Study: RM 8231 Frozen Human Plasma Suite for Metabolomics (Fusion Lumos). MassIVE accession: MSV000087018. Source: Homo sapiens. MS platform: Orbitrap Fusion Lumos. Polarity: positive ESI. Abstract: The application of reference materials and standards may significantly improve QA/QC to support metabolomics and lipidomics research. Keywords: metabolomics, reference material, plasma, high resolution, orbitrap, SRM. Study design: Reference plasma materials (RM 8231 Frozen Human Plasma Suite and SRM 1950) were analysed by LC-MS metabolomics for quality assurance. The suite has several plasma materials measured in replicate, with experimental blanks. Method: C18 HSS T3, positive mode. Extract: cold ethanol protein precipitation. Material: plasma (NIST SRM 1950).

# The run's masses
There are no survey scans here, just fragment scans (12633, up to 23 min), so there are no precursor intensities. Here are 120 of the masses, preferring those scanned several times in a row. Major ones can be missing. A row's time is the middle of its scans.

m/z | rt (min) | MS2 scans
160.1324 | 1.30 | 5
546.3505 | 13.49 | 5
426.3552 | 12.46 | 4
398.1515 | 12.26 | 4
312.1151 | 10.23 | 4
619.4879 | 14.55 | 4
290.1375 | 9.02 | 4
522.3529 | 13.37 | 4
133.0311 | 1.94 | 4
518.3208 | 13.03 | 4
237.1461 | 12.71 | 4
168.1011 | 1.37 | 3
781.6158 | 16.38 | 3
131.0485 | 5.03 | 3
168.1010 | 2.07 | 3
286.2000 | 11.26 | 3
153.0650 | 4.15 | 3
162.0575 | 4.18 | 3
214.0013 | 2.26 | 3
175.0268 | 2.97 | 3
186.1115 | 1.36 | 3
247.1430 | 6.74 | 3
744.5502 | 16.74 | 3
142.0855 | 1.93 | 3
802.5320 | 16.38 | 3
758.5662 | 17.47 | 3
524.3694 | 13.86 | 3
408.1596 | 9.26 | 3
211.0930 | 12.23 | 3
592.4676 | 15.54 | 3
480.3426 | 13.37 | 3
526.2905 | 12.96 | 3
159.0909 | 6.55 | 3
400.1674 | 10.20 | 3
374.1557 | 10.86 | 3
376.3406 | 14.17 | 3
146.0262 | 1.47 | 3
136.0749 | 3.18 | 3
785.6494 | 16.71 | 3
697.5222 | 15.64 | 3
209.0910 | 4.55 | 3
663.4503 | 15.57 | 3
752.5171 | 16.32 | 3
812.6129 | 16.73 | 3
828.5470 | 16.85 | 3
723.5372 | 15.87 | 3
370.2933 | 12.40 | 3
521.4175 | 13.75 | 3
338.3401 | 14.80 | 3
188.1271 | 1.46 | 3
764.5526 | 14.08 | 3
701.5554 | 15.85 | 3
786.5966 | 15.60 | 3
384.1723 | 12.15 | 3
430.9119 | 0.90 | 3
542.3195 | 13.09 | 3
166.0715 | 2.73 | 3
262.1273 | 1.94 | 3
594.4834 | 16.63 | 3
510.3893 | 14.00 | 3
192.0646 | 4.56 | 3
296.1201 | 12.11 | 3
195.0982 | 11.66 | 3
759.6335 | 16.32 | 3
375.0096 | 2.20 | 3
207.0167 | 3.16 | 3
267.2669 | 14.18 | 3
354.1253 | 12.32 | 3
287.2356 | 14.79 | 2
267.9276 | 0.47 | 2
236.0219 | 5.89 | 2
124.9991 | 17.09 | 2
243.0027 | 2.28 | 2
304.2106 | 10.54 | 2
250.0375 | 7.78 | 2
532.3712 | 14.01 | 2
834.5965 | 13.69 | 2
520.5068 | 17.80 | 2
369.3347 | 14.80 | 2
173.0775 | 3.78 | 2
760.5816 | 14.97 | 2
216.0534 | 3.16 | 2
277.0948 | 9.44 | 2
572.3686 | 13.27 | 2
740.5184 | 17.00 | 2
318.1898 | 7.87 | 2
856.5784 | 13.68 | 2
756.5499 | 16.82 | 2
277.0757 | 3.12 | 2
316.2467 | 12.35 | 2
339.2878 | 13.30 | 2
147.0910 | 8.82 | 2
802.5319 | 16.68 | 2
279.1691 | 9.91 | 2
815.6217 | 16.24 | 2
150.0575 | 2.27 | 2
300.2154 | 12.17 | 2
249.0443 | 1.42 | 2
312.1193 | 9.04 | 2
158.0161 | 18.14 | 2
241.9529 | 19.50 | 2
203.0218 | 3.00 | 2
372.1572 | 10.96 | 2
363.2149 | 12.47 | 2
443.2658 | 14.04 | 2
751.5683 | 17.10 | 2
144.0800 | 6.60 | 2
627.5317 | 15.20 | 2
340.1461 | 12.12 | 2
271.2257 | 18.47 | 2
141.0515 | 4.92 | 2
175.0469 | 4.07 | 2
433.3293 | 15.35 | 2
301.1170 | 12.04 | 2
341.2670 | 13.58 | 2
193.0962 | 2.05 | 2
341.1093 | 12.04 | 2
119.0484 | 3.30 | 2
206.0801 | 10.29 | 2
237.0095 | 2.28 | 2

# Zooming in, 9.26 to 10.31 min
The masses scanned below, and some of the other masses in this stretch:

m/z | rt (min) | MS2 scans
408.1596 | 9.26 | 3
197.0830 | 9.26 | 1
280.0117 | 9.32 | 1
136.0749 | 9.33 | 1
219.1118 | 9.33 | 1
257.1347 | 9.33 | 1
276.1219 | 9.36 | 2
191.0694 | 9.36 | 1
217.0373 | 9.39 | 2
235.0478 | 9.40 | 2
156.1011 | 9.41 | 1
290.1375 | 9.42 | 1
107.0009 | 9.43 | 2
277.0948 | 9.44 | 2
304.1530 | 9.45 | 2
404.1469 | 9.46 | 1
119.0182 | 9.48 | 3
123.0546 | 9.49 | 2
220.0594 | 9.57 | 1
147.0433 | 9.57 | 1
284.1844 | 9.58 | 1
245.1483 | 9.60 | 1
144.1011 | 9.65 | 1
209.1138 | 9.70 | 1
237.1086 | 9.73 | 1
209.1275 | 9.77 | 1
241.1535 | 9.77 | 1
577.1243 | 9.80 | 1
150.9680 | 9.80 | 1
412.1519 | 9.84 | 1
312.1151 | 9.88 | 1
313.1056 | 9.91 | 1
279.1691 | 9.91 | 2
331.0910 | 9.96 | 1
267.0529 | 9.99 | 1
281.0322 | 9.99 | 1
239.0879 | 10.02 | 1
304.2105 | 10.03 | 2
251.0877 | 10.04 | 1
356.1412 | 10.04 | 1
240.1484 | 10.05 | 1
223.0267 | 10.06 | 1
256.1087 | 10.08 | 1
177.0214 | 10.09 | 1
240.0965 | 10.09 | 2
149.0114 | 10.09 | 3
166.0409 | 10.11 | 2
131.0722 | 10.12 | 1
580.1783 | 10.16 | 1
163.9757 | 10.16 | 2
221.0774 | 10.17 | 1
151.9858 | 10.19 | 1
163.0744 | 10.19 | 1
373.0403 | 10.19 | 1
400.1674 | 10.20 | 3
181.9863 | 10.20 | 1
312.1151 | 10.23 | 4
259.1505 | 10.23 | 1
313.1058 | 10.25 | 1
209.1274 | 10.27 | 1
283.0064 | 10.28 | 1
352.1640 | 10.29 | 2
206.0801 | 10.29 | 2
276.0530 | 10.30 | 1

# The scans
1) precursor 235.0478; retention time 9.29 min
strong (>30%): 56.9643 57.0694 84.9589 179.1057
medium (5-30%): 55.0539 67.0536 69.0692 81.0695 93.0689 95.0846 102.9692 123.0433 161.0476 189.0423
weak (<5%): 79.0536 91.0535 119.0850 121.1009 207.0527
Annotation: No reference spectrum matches. No confident formula. Small ions: 123.0433 C7H7O2+, 81.0695 C6H9+, 69.0692 C5H9+, 67.0536 C5H7+, 57.0694 C4H9+, 55.0539 C4H7+.

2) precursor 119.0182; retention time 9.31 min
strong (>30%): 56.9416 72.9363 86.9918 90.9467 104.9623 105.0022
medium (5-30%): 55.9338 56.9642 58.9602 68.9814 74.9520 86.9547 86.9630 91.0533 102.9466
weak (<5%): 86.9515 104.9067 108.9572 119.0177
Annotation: Likely inorganic or metal-containing ion. Estimated probability 0.80.

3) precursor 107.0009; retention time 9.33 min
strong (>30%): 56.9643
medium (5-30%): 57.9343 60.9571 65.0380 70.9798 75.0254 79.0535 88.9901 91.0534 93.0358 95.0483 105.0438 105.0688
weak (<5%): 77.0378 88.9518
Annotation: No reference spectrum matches. No confident formula. Losses from the precursor: 2 H2O to 70.9798.

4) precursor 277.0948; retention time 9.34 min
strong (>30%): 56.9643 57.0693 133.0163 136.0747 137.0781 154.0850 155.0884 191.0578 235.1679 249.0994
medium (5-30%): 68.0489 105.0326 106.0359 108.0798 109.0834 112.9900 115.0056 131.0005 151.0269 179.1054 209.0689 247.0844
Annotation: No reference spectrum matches. No confident formula. Losses from the precursor: CO to 249.0994, CH2O to 247.0844. Small ions: 154.0850 C8H12NO2+, 136.0747 C8H10NO+, 108.0798 C7H10N+, 68.0489 C4H6N+, 57.0693 C4H9+. Commonly read as 136.0747 (tyrosine immonium), though other structures fit.

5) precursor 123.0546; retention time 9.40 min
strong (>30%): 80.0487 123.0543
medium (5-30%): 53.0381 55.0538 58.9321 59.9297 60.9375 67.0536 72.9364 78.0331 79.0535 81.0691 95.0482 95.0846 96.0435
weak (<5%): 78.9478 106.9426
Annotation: Formula C6H6N2O, ion [M+H]+. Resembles Nicotinamide (c1ncccc1C(N)=O) but not peak for peak; possibly an isomer. Ambiguous: Isonicotinamide (NC(=O)c1ccncc1) fits too.
Fragment ions: m/z 53.0381 C4H5+ loss of C2H2N2O | m/z 78.0331 C5H4N+ loss of CH3NO | m/z 80.0487 C5H6N+ loss of HNCO | m/z 96.0435 C5H6NO+ loss of HCN | m/z 123.0543 precursor

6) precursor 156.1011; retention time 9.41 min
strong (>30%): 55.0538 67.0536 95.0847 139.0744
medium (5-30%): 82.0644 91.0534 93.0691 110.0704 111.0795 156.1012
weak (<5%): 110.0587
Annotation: The ion is C8H14NO2+. Estimated probability 0.99.
Fragment ions: m/z 55.0538 C4H7+ loss of C4H7NO2 | m/z 67.0536 C5H7+ loss of C3H7NO2 | m/z 82.0644 C5H8N+ loss of C3H6O2 | m/z 91.0534 C7H7+ | m/z 93.0691 C7H9+ loss of CH5NO2 | m/z 95.0847 C7H11+ loss of CH3NO2 | m/z 110.0587 C6H8NO+ loss of C2H6O | m/z 111.0795 C7H11O+ loss of CH3NO | m/z 139.0744 C8H11O2+ loss of NH3 | m/z 156.1012 precursor

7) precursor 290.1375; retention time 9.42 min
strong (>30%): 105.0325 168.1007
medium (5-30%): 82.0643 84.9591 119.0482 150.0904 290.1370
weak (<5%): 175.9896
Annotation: Level 2: Benzoylecgonine | C16H19NO4 | [M+H]+ | CN1C2CCC1C(C(=O)O)C(OC(=O)c1ccccc1)C2 Stereochemistry is not determined.
Fragment ions: m/z 82.0643 C5H8N+ | m/z 105.0325 C7H5O+ benzoyl | m/z 150.0904 C9H12NO+ loss of C7H8O3 | m/z 168.1007 C9H14NO2+ (*C1CC2CCC(C1C(=O)O)N2C) | m/z 290.1370 precursor

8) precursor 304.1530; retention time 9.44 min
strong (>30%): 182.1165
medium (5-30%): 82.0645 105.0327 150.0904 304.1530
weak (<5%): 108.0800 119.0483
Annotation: Level 2: Cocaine | C17H21NO4 | [M+H]+ | COC(=O)C1C(OC(=O)c2ccccc2)CC2CCC1N2C Isomers are not excluded.
Fragment ions: m/z 82.0645 C5H8N+ | m/z 105.0327 C7H5O+ benzoyl | m/z 108.0800 C7H10N+ loss of C10H12O4 | m/z 119.0483 C8H7O+ loss of C9H15NO3 | m/z 150.0904 C9H12NO+ loss of C8H10O3 | m/z 182.1165 C10H16NO2+ (*C1CC2CCC(C1C(=O)OC)N2C) | m/z 304.1530 precursor

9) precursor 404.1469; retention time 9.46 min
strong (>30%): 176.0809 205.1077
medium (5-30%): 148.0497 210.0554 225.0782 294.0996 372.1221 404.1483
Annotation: Ion C19H23ClN5O3+, likely [M+H]+ of C19H22ClN5O3; structure open. Estimated probability 0.95.
Fragment ions: m/z 148.0497 C7H6N3O+ | m/z 176.0809 C9H10N3O+ | m/z 225.0782 C11H14ClN2O+ loss of C8H9N3O2 | m/z 404.1483 precursor

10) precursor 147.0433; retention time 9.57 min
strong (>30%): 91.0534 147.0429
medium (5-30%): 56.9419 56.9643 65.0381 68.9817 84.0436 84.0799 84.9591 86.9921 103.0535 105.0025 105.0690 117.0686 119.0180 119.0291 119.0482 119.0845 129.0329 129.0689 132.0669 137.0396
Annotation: The ion is C9H7O2+.

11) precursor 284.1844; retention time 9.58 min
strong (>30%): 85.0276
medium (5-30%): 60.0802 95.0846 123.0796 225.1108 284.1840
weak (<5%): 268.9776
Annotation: [M+H]+ of CAR 8:2, C15H25NO4 (rule-based lipid annotation). Double-bond position and branching are not determined.
Fragment ions: m/z 60.0802 C3H10N+ | m/z 85.0276 C4H5O2+ loss of C11H21NO2 | m/z 95.0846 C7H11+ loss of C8H15NO4 | m/z 123.0796 C8H11O+ loss of C7H15NO3 | m/z 225.1108 C12H17O4+ loss of C3H9N | m/z 284.1840 precursor

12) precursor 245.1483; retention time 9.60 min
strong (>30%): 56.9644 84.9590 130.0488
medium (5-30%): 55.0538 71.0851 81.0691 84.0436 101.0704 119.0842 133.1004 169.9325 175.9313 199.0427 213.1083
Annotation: Ion C11H21N2O4+, likely [M+H]+ of C11H20N2O4; structure open. Estimated probability 0.75.
Fragment ions: m/z 55.0538 C4H7+ loss of C7H14N2O4 | m/z 71.0851 C5H11+ loss of C6H10N2O4 | m/z 81.0691 C6H9+ loss of C5H12N2O4 | m/z 84.0436 C4H6NO+ loss of C7H15NO3 | m/z 101.0704 C4H9N2O+ loss of C7H12O3 | m/z 119.0842 C9H11+ | m/z 130.0488 C5H8NO3+ loss of C6H13NO | m/z 133.1004 C10H13+
Structure candidates for C11H20N2O4 [M+H]+, most likely first: 0.13 hexanoylglutamine, CCCCCC(=O)NC(CCC(N)=O)C(=O)O | 0.11 isocaproylglutamine, CC(C)CCC(=O)NC(CCC(N)=O)C(=O)O | 0.76 not listed

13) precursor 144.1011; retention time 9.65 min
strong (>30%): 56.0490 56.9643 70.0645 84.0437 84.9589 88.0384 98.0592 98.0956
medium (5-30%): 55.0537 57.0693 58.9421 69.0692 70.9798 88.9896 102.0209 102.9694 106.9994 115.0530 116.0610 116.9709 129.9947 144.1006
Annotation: The ion is C7H14NO2+. Estimated probability 0.99.
Fragment ions: m/z 55.0537 C4H7+ loss of C3H7NO2 | m/z 56.0490 C3H6N+ loss of C4H8O2 | m/z 57.0693 C4H9+ loss of C3H5NO2 | m/z 69.0692 C5H9+ loss of C2H5NO2 | m/z 70.0645 C4H8N+ loss of C3H6O2 | m/z 84.0437 C4H6NO+ loss of C3H8O | m/z 88.0384 C3H6NO2+ loss of C4H8 | m/z 98.0592 C5H8NO+ loss of C2H6O | m/z 98.0956 C6H12N+ loss of CH2O2 | m/z 144.1006 precursor

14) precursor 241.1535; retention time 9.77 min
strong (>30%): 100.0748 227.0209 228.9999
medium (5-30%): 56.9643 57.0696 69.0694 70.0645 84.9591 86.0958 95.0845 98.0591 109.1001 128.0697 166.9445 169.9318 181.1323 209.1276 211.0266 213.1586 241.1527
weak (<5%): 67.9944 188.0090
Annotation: The ion is C12H21N2O3+. Estimated probability 0.98.
Fragment ions: m/z 57.0696 C4H9+ loss of C8H12N2O3 | m/z 69.0694 C5H9+ loss of C7H12N2O3 | m/z 70.0645 C4H8N+ loss of C8H13NO3 | m/z 86.0958 C5H12N+ loss of C7H9NO3 | m/z 95.0845 C7H11+ loss of C5H10N2O3 | m/z 98.0591 C5H8NO+ loss of C7H13NO2 | m/z 100.0748 C5H10NO+ loss of C7H11NO2 | m/z 109.1001 C8H13+ loss of C4H8N2O3 | m/z 128.0697 C6H10NO2+ loss of C6H11NO | m/z 181.1323 C10H17N2O+ loss of C2H4O2 | m/z 209.1276 C11H17N2O2+ loss of CH4O | m/z 213.1586 C11H21N2O2+ loss of CO | m/z 241.1527 precursor
Structure candidates for C12H20N2O3 [M+H]+, most likely first: 0.28 Methylcordysinin A, COC1CCC2C(=O)NC(CC(C)C)C(=O)N12 | 0.28 Gallaecimonamide B, COC12CCCN1C(=O)C(CC(C)C)NC2=O | 0.44 not listed

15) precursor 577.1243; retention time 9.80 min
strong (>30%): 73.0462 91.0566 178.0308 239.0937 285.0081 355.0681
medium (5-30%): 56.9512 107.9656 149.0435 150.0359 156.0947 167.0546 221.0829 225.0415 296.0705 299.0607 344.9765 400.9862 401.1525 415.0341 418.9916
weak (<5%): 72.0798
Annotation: Likely siloxane background ion. Estimated probability 0.95.

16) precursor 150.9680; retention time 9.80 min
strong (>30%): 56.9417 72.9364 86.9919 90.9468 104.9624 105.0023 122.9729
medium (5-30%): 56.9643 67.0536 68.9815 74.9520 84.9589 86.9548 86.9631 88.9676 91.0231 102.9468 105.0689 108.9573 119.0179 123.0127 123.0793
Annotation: Reads as iron adduct ion (FeC2H7O4+). Estimated probability 0.97.

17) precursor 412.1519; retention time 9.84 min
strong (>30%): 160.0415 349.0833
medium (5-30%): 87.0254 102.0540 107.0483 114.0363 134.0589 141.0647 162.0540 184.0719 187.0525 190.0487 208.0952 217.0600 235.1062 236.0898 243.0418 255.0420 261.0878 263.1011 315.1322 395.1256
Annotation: Ion C18H26N3O6S+, likely [M+NH4]+ of C18H22N2O6S; structure open. Estimated probability 0.94.
Fragment ions: m/z 87.0254 C4H7S+ | m/z 102.0540 C4H8NO2+ | m/z 107.0483 C7H7O+ | m/z 114.0363 C5H8NS+ | m/z 134.0589 C8H8NO+ | m/z 141.0647 C6H9N2O2+ | m/z 160.0415 C6H10NO2S+ | m/z 162.0540 C9H8NO2+ | m/z 190.0487 C10H8NO3+ | m/z 208.0952 C11H14NO3+ | m/z 217.0600 C11H9N2O3+ loss of C7H17NO3S | m/z 235.1062 C12H15N2O3+ loss of C6H11NO3S | m/z 236.0898 C12H14NO4+ loss of C6H12N2O2S | m/z 243.0418 C9H11N2O4S+ loss of C9H15NO2 | m/z 255.0420 C10H11N2O4S+ loss of C8H15NO2 | m/z 261.0878 C10H17N2O4S+ loss of C8H9NO2 | m/z 263.1011 C13H15N2O4+ loss of C5H11NO2S | m/z 315.1322 C17H19N2O4+ | m/z 349.0833 C16H17N2O5S+

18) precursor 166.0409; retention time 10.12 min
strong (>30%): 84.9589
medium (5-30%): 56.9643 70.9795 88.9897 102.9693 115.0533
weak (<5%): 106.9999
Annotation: The ion is C9H9ClN+. Possibly formed in the source. Some main peaks are unassigned, so the spectrum may be mixed.

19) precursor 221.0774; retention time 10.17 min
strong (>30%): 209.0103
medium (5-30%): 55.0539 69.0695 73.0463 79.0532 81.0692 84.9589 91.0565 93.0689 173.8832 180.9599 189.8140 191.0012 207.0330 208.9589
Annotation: Ion formula probably C10H14NaO4+. This ion alone may not settle the call. Some main peaks are unassigned, so the spectrum may be mixed.

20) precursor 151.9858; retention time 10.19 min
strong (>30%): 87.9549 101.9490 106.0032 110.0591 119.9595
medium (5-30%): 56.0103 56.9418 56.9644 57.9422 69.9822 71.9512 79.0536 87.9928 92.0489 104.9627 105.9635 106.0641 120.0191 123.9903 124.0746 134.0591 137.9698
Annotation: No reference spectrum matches. No confident formula. Losses from the precursor: CO to 123.9903, CH4O to 119.9595.

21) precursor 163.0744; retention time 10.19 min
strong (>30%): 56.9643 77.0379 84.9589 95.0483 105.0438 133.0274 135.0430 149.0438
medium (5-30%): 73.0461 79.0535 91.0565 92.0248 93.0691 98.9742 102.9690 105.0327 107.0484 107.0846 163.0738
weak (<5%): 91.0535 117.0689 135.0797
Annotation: The ion is C10H11O2+. Estimated probability 1.00.
Fragment ions: m/z 77.0379 C6H5+ loss of C4H6O2 | m/z 79.0535 C6H7+ loss of C4H4O2 | m/z 91.0535 C7H7+ loss of C3H4O2 | m/z 92.0248 C6H4O+• | m/z 93.0691 C7H9+ loss of C3H2O2 | m/z 95.0483 C6H7O+ loss of C4H4O | m/z 105.0327 C7H5O+ loss of C3H6O | m/z 107.0846 C8H11+ loss of C2O2 | m/z 117.0689 C9H9+ loss of CH2O2 | m/z 133.0274 C8H5O2+ loss of C2H6 | m/z 135.0430 C8H7O2+ loss of C2H4 | m/z 135.0797 C9H11O+ loss of CO | m/z 163.0738 precursor
Structure candidates, most likely first: 0.08 Allyl benzoate, C=CCOC(=O)c1ccccc1 as [M+H]+ | 0.06 Ethyl 2-methoxybenzoate, CCOC(=O)c1ccccc1OC as [M+H-H2O]+ | 0.86 not listed

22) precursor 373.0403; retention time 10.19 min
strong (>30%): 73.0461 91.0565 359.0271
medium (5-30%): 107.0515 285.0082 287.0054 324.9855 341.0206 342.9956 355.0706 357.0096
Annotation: Likely siloxane background ion. Estimated probability 0.95.

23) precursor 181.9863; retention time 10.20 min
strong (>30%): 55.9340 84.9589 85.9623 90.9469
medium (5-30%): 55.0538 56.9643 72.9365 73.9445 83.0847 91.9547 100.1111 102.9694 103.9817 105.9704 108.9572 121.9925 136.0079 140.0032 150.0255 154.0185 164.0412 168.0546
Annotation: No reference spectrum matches. No confident formula.

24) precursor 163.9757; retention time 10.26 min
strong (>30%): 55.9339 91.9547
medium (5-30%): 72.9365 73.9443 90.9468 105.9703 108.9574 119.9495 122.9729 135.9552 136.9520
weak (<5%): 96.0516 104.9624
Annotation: Likely inorganic or metal-containing ion. Estimated probability 0.80.

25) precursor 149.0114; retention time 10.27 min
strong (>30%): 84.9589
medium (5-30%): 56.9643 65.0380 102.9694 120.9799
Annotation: Reads as calcium adduct ion (CaC3H9O4+). Estimated probability 0.96.

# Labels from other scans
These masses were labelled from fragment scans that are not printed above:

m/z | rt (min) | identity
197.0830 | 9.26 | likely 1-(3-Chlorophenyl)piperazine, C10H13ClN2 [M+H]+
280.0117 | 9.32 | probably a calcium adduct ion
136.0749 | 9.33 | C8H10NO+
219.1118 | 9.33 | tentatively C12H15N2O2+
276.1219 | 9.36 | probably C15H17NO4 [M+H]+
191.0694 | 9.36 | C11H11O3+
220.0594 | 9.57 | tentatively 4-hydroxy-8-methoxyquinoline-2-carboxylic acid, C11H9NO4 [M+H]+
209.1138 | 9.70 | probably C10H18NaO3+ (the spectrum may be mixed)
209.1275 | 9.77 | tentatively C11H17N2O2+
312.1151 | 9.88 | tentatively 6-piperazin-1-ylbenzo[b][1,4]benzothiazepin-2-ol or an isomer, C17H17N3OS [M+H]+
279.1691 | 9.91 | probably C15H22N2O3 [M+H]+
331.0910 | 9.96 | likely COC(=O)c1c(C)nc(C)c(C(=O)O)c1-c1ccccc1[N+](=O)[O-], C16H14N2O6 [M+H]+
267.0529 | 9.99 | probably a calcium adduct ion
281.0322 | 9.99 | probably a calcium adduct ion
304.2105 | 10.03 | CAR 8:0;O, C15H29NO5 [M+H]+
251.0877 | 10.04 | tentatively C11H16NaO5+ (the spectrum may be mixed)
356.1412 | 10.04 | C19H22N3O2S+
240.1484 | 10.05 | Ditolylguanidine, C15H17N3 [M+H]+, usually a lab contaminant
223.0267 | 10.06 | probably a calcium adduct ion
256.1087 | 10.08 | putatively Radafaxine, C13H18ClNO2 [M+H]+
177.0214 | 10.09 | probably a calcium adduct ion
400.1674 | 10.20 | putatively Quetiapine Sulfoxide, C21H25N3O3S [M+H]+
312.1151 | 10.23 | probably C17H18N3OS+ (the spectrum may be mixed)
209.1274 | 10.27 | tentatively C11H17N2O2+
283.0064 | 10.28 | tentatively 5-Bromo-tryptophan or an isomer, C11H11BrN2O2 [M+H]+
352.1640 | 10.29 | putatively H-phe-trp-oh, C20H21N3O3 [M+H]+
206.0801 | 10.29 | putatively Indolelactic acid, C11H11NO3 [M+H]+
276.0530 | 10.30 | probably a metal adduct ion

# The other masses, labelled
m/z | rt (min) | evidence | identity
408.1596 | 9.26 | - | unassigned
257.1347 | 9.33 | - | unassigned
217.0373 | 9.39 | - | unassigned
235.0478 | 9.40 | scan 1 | unassigned
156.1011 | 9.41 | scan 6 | C8H14NO2+
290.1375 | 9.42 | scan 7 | putatively Benzoylecgonine, C16H19NO4 [M+H]+
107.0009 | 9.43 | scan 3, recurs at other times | unassigned (perhaps background, or a peak's tail)
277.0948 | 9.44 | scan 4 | unassigned
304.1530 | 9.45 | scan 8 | putatively Cocaine, C17H21NO4 [M+H]+
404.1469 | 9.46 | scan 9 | probably C19H22ClN5O3 [M+H]+
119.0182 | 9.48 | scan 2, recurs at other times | probably an inorganic or metal-containing ion (perhaps background, or a peak's tail)
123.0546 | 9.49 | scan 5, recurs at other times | tentatively Nicotinamide or an isomer, C6H6N2O [M+H]+ (perhaps background, or a peak's tail)
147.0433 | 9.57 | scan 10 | probably C9H7O2+
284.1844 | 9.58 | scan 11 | CAR 8:2, C15H25NO4 [M+H]+
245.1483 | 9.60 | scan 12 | probably C11H20N2O4 [M+H]+
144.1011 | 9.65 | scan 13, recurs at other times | C7H14NO2+ (perhaps background, or a peak's tail)
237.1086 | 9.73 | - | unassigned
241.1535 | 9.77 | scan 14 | C12H21N2O3+
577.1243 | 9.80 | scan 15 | probably a siloxane background ion
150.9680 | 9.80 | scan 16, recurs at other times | probably an iron adduct ion (perhaps background, or a peak's tail)
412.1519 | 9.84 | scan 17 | probably C18H22N2O6S [M+NH4]+
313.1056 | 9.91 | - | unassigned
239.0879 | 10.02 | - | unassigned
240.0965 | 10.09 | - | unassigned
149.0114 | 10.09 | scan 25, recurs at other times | probably a calcium adduct ion (perhaps background, or a peak's tail)
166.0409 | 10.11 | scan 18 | probably C9H9ClN+ (the spectrum may be mixed)
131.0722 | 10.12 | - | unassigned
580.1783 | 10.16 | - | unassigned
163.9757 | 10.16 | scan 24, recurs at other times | probably an inorganic or metal-containing ion (perhaps background, or a peak's tail)
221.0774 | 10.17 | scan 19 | tentatively C10H14NaO4+ (the spectrum may be mixed)
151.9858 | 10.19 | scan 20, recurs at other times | unassigned (perhaps background, or a peak's tail)
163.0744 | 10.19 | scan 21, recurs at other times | C10H11O2+ (perhaps background, or a peak's tail)
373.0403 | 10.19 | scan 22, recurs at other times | probably a siloxane background ion (perhaps background, or a peak's tail)
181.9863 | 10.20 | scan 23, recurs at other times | unassigned (perhaps background, or a peak's tail)
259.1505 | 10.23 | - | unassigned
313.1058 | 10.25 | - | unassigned